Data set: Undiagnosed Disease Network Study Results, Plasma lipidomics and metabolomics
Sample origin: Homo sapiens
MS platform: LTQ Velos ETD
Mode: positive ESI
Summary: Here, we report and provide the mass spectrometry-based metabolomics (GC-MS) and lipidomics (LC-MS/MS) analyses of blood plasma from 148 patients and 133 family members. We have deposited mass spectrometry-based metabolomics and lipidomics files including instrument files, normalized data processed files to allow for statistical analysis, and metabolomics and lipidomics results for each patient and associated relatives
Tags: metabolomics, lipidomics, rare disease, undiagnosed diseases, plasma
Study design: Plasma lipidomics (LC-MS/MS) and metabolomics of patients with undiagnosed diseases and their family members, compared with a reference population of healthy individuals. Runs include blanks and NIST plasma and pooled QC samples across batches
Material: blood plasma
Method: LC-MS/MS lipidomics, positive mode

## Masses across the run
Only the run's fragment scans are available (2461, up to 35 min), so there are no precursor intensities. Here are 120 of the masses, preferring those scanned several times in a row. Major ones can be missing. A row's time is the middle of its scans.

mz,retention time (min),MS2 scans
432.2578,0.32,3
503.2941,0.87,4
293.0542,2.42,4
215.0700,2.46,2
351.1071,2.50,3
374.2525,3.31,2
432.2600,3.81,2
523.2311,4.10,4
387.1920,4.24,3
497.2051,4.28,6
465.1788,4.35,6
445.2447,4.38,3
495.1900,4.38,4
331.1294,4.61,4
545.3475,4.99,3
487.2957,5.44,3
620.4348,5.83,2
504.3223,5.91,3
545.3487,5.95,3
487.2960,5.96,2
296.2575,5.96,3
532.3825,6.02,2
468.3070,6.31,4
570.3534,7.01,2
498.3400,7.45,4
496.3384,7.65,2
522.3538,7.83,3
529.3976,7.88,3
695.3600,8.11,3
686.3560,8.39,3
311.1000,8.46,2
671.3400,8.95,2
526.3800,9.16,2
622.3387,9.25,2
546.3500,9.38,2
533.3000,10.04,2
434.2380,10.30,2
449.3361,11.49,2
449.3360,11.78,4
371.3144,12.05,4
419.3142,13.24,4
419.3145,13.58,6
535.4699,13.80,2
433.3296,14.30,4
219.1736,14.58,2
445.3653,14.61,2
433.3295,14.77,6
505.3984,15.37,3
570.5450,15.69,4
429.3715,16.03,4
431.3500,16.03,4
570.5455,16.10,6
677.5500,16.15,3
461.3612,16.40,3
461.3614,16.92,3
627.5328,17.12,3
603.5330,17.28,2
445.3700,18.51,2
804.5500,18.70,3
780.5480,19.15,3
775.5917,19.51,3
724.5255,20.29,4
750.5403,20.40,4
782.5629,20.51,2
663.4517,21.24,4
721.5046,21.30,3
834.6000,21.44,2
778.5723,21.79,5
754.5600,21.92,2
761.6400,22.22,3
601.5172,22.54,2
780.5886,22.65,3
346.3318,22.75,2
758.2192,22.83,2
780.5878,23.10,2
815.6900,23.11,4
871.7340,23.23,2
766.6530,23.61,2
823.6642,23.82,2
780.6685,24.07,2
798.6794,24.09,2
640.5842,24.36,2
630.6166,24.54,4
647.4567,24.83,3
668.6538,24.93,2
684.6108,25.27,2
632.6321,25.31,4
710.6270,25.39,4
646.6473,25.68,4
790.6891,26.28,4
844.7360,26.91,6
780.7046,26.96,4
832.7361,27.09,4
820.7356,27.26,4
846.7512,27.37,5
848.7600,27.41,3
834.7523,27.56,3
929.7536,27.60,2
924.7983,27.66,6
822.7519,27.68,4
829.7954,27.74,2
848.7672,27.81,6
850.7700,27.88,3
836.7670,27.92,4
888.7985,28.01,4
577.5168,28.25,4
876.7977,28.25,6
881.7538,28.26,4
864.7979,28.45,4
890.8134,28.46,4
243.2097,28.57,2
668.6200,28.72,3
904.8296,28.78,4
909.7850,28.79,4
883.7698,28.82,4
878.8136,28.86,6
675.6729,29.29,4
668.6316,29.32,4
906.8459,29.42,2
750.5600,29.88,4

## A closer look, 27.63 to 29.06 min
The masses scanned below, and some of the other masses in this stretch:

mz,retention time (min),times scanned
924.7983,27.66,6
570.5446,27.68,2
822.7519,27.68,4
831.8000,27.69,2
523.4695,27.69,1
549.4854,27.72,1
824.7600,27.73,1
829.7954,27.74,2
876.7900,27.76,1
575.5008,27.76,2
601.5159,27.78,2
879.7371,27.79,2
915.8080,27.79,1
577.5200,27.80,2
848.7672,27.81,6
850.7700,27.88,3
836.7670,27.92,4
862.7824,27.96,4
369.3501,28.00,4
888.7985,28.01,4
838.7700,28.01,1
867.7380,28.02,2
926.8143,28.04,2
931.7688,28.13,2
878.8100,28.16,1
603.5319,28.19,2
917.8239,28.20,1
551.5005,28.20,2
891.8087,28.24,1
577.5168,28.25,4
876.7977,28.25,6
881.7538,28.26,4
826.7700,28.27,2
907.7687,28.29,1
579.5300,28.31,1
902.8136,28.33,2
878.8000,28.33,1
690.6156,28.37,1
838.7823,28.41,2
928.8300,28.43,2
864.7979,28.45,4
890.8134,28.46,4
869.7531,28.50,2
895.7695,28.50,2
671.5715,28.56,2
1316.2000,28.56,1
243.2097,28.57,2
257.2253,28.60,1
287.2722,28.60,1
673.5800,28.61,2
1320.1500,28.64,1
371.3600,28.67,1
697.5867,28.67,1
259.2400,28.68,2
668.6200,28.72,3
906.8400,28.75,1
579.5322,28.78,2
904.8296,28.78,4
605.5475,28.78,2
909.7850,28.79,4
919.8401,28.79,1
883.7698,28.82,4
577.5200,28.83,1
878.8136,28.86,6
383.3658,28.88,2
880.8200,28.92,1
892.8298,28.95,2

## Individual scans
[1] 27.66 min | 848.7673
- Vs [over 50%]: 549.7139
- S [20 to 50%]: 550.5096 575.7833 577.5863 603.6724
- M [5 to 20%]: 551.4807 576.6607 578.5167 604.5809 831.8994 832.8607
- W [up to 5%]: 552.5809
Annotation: Best ion formula, uncertain: C53H102NO6+.

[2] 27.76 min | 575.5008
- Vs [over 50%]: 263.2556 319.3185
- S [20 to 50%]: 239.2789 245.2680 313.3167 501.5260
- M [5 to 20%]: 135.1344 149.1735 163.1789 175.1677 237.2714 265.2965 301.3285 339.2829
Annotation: Best ion formula, uncertain: C37H67O4+. A better scan would help confirm this.

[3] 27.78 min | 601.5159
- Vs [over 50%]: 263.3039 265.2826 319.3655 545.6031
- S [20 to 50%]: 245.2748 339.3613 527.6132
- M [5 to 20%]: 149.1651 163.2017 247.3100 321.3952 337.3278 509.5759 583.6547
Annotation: Best ion formula, uncertain: C39H69O4+. A better scan would help confirm this.

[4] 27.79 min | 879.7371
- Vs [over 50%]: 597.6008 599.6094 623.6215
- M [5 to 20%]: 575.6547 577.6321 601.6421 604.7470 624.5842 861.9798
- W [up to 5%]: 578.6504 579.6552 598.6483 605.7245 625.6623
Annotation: Composition C55H100NaO6+; not identified further. A better scan would help confirm this.

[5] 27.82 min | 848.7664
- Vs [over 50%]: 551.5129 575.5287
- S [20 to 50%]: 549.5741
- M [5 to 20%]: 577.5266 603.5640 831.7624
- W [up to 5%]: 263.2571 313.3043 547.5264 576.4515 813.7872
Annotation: Composition C53H102NO6+; not identified further. A better scan would help confirm this.

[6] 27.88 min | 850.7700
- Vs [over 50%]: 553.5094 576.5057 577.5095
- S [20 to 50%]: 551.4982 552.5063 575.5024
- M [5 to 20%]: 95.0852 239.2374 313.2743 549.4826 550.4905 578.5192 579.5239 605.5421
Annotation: Best ion formula, uncertain: C53H102NO6+. The selected precursor is its M+2 isotope peak.

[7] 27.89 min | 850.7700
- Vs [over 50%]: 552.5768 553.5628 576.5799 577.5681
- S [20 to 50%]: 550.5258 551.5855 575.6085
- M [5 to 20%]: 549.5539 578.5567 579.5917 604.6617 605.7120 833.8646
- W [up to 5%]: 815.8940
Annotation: Best ion formula, uncertain: C53H102NO6+. The selected precursor is its M+2 isotope peak.

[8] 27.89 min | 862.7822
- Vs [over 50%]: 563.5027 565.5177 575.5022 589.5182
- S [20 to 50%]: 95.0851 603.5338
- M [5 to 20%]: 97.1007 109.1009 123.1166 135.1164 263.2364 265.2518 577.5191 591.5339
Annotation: Level 3: TG 51:2 | C54H100O6 | [M+NH4]+.
Assigned peaks:
- 603.5338 C39H71O4+
- 591.5339 C38H71O4+
- 589.5182 C38H69O4+
- 577.5191 C37H69O4+
- 575.5022 C37H67O4+
- 565.5177 C36H69O4+
- 563.5027 C36H67O4+
- 265.2518 C18H33O+
- 263.2364 C18H31O+
- 135.1164 C10H15+
- 123.1166 C9H15+
- 109.1009 C8H13+
- 97.1007 C7H13+
- 95.0851 C7H11+

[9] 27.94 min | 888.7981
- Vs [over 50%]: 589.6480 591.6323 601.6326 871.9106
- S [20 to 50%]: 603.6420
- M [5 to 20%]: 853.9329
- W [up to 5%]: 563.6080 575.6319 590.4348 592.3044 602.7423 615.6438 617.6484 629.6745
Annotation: Best ion formula, uncertain: C56H106NO6+.

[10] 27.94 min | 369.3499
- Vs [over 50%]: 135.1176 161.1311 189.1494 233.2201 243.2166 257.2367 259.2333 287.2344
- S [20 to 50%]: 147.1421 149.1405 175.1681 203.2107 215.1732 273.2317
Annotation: Best ion formula, uncertain: C27H45+. A better scan would help confirm this. Some main peaks are unassigned, so the spectrum may be mixed.

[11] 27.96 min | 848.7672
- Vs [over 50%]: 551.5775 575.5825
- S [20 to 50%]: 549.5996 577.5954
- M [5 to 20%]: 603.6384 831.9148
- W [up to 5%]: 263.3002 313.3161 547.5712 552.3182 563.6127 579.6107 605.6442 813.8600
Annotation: Composition C53H102NO6+; not identified further. A better scan would help confirm this.

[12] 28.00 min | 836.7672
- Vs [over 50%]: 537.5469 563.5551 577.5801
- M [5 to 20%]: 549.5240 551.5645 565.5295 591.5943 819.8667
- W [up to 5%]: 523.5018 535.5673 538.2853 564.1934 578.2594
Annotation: Best ion formula, uncertain: C52H102NO6+. A better scan would help confirm this.

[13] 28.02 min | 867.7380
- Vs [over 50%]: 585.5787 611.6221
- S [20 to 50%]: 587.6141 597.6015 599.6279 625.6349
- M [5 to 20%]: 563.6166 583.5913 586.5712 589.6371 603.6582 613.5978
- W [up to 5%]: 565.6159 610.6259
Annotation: Elutes with scan 8, and the two masses fit one molecule, C54H100O6, as [M+NH4]+ there and [M+Na]+ here. That would make the ion C54H100NaO6+.

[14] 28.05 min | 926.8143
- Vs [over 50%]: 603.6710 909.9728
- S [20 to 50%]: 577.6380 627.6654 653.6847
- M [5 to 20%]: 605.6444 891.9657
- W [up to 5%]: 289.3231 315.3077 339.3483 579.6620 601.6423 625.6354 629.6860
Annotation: Best ion formula, uncertain: C59H108NO6+. A better scan would help confirm this.

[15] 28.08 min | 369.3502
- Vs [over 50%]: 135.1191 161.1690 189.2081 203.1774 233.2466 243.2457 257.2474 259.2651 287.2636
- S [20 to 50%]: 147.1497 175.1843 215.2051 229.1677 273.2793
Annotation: Best ion formula, uncertain: C27H45+. A better scan would help confirm this. Some main peaks are unassigned, so the spectrum may be mixed.

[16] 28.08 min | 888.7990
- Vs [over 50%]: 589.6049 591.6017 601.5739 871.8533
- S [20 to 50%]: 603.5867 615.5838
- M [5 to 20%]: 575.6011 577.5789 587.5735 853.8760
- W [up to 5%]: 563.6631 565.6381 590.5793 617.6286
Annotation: Best ion formula, uncertain: C56H106NO6+.

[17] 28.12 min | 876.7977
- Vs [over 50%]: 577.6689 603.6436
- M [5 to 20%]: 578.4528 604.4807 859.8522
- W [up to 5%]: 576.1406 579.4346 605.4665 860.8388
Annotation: Composition C55H106NO6+; not identified further. A better scan would help confirm this.

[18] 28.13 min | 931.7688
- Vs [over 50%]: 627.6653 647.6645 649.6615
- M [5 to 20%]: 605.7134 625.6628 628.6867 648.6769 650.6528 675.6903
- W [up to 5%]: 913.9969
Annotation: Composition C59H104NaO6+; not identified further. A better scan would help confirm this.

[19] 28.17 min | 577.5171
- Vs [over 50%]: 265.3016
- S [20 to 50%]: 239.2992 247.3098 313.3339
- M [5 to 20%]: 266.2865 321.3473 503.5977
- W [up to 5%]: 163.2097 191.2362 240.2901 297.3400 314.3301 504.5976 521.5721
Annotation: Composition C37H69O4+; not identified further. A better scan would help confirm this. Some main peaks are unassigned, so the spectrum may be mixed.

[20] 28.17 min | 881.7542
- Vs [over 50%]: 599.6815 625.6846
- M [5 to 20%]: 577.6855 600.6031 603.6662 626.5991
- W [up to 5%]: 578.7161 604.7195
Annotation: Composition C55H102NaO6+; not identified further. A better scan would help confirm this.

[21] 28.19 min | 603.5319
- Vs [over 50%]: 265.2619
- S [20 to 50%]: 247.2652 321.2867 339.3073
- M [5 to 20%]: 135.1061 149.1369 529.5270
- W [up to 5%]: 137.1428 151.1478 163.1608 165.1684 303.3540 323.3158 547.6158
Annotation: Best ion formula, uncertain: C39H71O4+. A better scan would help confirm this.

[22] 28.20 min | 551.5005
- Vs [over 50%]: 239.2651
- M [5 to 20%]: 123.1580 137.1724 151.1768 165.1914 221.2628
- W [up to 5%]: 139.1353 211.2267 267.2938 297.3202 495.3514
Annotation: Composition C35H67O4+; not identified further. A better scan would help confirm this.

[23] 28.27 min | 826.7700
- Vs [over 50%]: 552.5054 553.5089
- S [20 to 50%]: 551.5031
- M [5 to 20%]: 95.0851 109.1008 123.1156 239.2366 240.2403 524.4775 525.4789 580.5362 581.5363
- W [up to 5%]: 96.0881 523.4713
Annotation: Small ions: 109.1008 C8H13+, 95.0851 C7H11+. No confident formula. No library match.

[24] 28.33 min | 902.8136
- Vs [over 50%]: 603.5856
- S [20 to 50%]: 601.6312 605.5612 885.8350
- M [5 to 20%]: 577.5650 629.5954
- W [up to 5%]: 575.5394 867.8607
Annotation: Best ion formula, uncertain: C57H108NO6+.

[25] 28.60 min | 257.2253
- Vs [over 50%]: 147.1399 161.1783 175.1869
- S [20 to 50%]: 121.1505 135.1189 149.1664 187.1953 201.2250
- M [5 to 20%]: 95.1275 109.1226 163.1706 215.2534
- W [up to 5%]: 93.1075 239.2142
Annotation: Composition C19H29+; not identified further. A better scan would help confirm this. Some main peaks are unassigned, so the spectrum may be mixed.

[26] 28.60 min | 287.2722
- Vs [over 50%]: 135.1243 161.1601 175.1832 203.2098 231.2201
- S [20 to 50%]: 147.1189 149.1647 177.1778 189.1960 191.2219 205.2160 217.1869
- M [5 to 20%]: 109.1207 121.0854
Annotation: Composition C21H35+; not identified further. A better scan would help confirm this. Some main peaks are unassigned, so the spectrum may be mixed.

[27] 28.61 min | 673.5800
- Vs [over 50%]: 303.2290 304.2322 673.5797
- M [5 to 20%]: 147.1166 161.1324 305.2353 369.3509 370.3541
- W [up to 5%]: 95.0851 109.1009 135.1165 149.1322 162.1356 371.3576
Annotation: Small ions: 161.1324 C12H17+, 147.1166 C11H15+. No confident formula. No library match.

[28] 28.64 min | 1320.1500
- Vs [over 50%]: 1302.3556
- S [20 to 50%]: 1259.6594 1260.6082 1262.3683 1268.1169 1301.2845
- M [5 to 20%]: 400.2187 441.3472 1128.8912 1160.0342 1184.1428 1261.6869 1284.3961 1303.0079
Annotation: Composition C90H152NaO4+; not identified further. This ion alone may not settle the call.

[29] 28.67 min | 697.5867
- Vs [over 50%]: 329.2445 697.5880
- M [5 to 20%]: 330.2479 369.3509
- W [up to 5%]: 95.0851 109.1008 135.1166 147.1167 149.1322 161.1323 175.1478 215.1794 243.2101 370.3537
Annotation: Likely formula C47H78O2 ([M+Na]+, ion C47H78NaO2+). Confidence 0.95. Class: Steroids and steroid derivatives.
Assigned peaks:
- 697.5880 C47H78NaO2+ (precursor)
- 369.3509 C27H45+
- 329.2445 C20H34NaO2+

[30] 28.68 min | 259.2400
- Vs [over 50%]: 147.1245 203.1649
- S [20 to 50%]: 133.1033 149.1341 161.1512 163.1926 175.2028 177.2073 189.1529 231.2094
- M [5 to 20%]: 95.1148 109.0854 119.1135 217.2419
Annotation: Composition C19H31+; not identified further. A better scan would help confirm this. Some main peaks are unassigned, so the spectrum may be mixed.

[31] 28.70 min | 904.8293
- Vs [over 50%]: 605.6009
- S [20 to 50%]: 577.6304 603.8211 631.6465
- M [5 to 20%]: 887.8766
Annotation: Composition C57H110NO6+; not identified further. A better scan would help confirm this.

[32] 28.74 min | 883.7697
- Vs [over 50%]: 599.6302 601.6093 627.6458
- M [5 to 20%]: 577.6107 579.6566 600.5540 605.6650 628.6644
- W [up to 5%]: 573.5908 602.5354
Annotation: Composition C55H104NaO6+; not identified further. A better scan would help confirm this.

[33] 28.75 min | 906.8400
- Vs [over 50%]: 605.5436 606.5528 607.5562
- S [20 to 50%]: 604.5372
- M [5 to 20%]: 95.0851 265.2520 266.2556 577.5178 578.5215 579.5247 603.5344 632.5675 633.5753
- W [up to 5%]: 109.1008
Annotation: Best ion formula, uncertain: C57H110NO6+. The selected precursor is its M+2 isotope peak.

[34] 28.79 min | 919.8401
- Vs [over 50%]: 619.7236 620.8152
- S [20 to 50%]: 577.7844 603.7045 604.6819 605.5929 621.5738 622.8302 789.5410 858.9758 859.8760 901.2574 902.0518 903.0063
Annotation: Best ion formula, uncertain: C57H111N2O6+. This ion alone may not settle the call.

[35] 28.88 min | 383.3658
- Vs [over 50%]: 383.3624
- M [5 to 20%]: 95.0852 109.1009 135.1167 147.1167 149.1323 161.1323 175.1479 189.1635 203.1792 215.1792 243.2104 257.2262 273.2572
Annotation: Candidate ion formulas, none certain: C28H47+ 0.89. If C28H47+: fragment formulas: 273.2572 C20H33+, 257.2262 C19H29+, 243.2104 C18H27+, 215.1792 C16H23+, 203.1792 C15H23+, 189.1635 C14H21+, 175.1479 C13H19+, 161.1323 C12H17+, 149.1323 C11H17+, 147.1167 C11H15+, 135.1167 C10H15+, 109.1009 C8H13+, 95.0852 C7H11+. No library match.

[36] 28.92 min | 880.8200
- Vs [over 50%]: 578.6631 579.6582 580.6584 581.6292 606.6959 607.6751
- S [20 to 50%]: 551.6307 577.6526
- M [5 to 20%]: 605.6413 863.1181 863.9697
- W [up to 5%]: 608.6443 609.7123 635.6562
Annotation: Best ion formula, uncertain: C55H108NO6+. The selected precursor is its M+2 isotope peak.

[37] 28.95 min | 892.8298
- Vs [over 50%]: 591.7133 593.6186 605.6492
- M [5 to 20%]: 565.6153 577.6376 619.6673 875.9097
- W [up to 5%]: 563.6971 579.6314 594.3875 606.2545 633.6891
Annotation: Composition C56H110NO6+; not identified further. A better scan would help confirm this.

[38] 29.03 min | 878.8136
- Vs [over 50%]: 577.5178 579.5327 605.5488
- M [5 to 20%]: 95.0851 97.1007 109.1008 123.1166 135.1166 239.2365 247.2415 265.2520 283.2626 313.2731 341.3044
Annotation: Level 3: TG 52:1 | C55H104O6 | [M+NH4]+.
Assigned peaks:
- 605.5488 C39H73O4+
- 579.5327 C37H71O4+
- 577.5178 C37H69O4+
- 341.3044 C21H41O3+
- 313.2731 C19H37O3+
- 283.2626 C18H35O2+
- 265.2520 C18H33O+
- 247.2415 C18H31+
- 239.2365 C16H31O+
- 135.1166 C10H15+
- 123.1166 C9H15+
- 109.1008 C8H13+
- 97.1007 C7H13+
- 95.0851 C7H11+

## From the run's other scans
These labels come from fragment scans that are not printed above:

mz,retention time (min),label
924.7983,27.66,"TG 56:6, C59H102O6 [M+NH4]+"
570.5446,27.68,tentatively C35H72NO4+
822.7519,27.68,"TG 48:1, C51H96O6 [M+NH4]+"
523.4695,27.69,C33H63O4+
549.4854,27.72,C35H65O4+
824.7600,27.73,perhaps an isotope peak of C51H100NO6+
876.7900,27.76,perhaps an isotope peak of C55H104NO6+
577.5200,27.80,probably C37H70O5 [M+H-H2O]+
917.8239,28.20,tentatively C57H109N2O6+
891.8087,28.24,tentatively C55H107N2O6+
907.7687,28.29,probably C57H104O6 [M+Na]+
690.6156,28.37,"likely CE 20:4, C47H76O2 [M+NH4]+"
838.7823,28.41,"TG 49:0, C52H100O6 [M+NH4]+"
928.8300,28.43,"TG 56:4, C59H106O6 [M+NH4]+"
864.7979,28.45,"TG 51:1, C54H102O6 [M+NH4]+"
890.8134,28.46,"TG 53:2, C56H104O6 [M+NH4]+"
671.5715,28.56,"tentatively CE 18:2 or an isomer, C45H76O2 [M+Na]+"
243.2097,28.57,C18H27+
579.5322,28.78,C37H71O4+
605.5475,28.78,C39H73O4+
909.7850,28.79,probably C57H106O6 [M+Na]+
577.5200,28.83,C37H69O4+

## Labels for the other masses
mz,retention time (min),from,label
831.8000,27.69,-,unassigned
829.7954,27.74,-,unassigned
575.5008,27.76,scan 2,tentatively C37H67O4+
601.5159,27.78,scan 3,tentatively C39H69O4+
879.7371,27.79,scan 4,probably C55H100NaO6+
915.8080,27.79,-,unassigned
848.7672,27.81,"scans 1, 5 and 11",tentatively C53H102NO6+
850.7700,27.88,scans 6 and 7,perhaps an isotope peak of C53H102NO6+
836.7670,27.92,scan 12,tentatively C52H102NO6+
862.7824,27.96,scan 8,"TG 51:2, C54H100O6 [M+NH4]+"
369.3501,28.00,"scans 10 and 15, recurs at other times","tentatively C27H45+ (the spectrum may be mixed) (perhaps background, or a peak's tail)"
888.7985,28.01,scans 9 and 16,tentatively C56H106NO6+
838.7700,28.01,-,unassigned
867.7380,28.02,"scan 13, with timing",probably [M+Na]+ of the molecule that gives 862.7824 (TG 51:2)
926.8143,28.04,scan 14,tentatively C59H108NO6+
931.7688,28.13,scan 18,probably C59H104NaO6+
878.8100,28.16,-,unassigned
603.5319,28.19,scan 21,tentatively C39H71O4+
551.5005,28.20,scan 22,probably C35H67O4+
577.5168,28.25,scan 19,probably C37H69O4+ (the spectrum may be mixed)
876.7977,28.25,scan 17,probably C55H106NO6+
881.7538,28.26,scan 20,probably C55H102NaO6+
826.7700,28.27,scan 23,unassigned
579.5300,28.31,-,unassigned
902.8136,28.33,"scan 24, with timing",probably [M+NH4]+ of the molecule that gives 907.7687 (C57H104O6)
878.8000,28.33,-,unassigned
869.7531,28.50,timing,probably [M+Na]+ of the molecule that gives 864.7979 (TG 51:1)
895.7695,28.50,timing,probably [M+Na]+ of the molecule that gives 890.8134 (TG 53:2)
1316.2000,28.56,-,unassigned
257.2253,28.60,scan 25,probably C19H29+ (the spectrum may be mixed)
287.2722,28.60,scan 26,probably C21H35+ (the spectrum may be mixed)
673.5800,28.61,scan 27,unassigned
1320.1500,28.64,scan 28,probably C90H152NaO4+
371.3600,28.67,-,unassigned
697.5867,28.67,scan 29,probably C47H78O2 [M+Na]+
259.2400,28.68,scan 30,probably C19H31+ (the spectrum may be mixed)
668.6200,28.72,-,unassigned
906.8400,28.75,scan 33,perhaps an isotope peak of C57H110NO6+
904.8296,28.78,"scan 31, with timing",probably [M+NH4]+ of the molecule that gives 909.7850 (C57H106O6)
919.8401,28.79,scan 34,tentatively C57H111N2O6+
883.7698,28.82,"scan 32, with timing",probably [M+Na]+ of the molecule that gives 878.8136 (TG 52:1)
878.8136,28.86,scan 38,"TG 52:1, C55H104O6 [M+NH4]+"
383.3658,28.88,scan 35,unassigned
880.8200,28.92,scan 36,perhaps an isotope peak of C55H108NO6+
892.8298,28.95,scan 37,probably C56H110NO6+

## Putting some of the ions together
- At 27.96 min, 2 masses probably come from one molecule, TG 51:2 (C54H100O6): 862.7824 [M+NH4]+ and 867.7380 [M+Na]+.
- At 28.29 min, 2 masses probably come from one molecule, C57H104O6: 907.7687 [M+Na]+ and 902.8136 [M+NH4]+.
- At 28.45 min, 2 masses probably come from one molecule, TG 51:1 (C54H102O6): 864.7979 [M+NH4]+ and 869.7531 [M+Na]+.
- At 28.46 min, 2 masses probably come from one molecule, TG 53:2 (C56H104O6): 890.8134 [M+NH4]+ and 895.7695 [M+Na]+.
- At 28.79 min, 2 masses probably come from one molecule, C57H106O6: 909.7850 [M+Na]+ and 904.8296 [M+NH4]+.
- At 28.86 min, 2 masses probably come from one molecule, TG 52:1 (C55H104O6): 878.8136 [M+NH4]+ and 883.7698 [M+Na]+.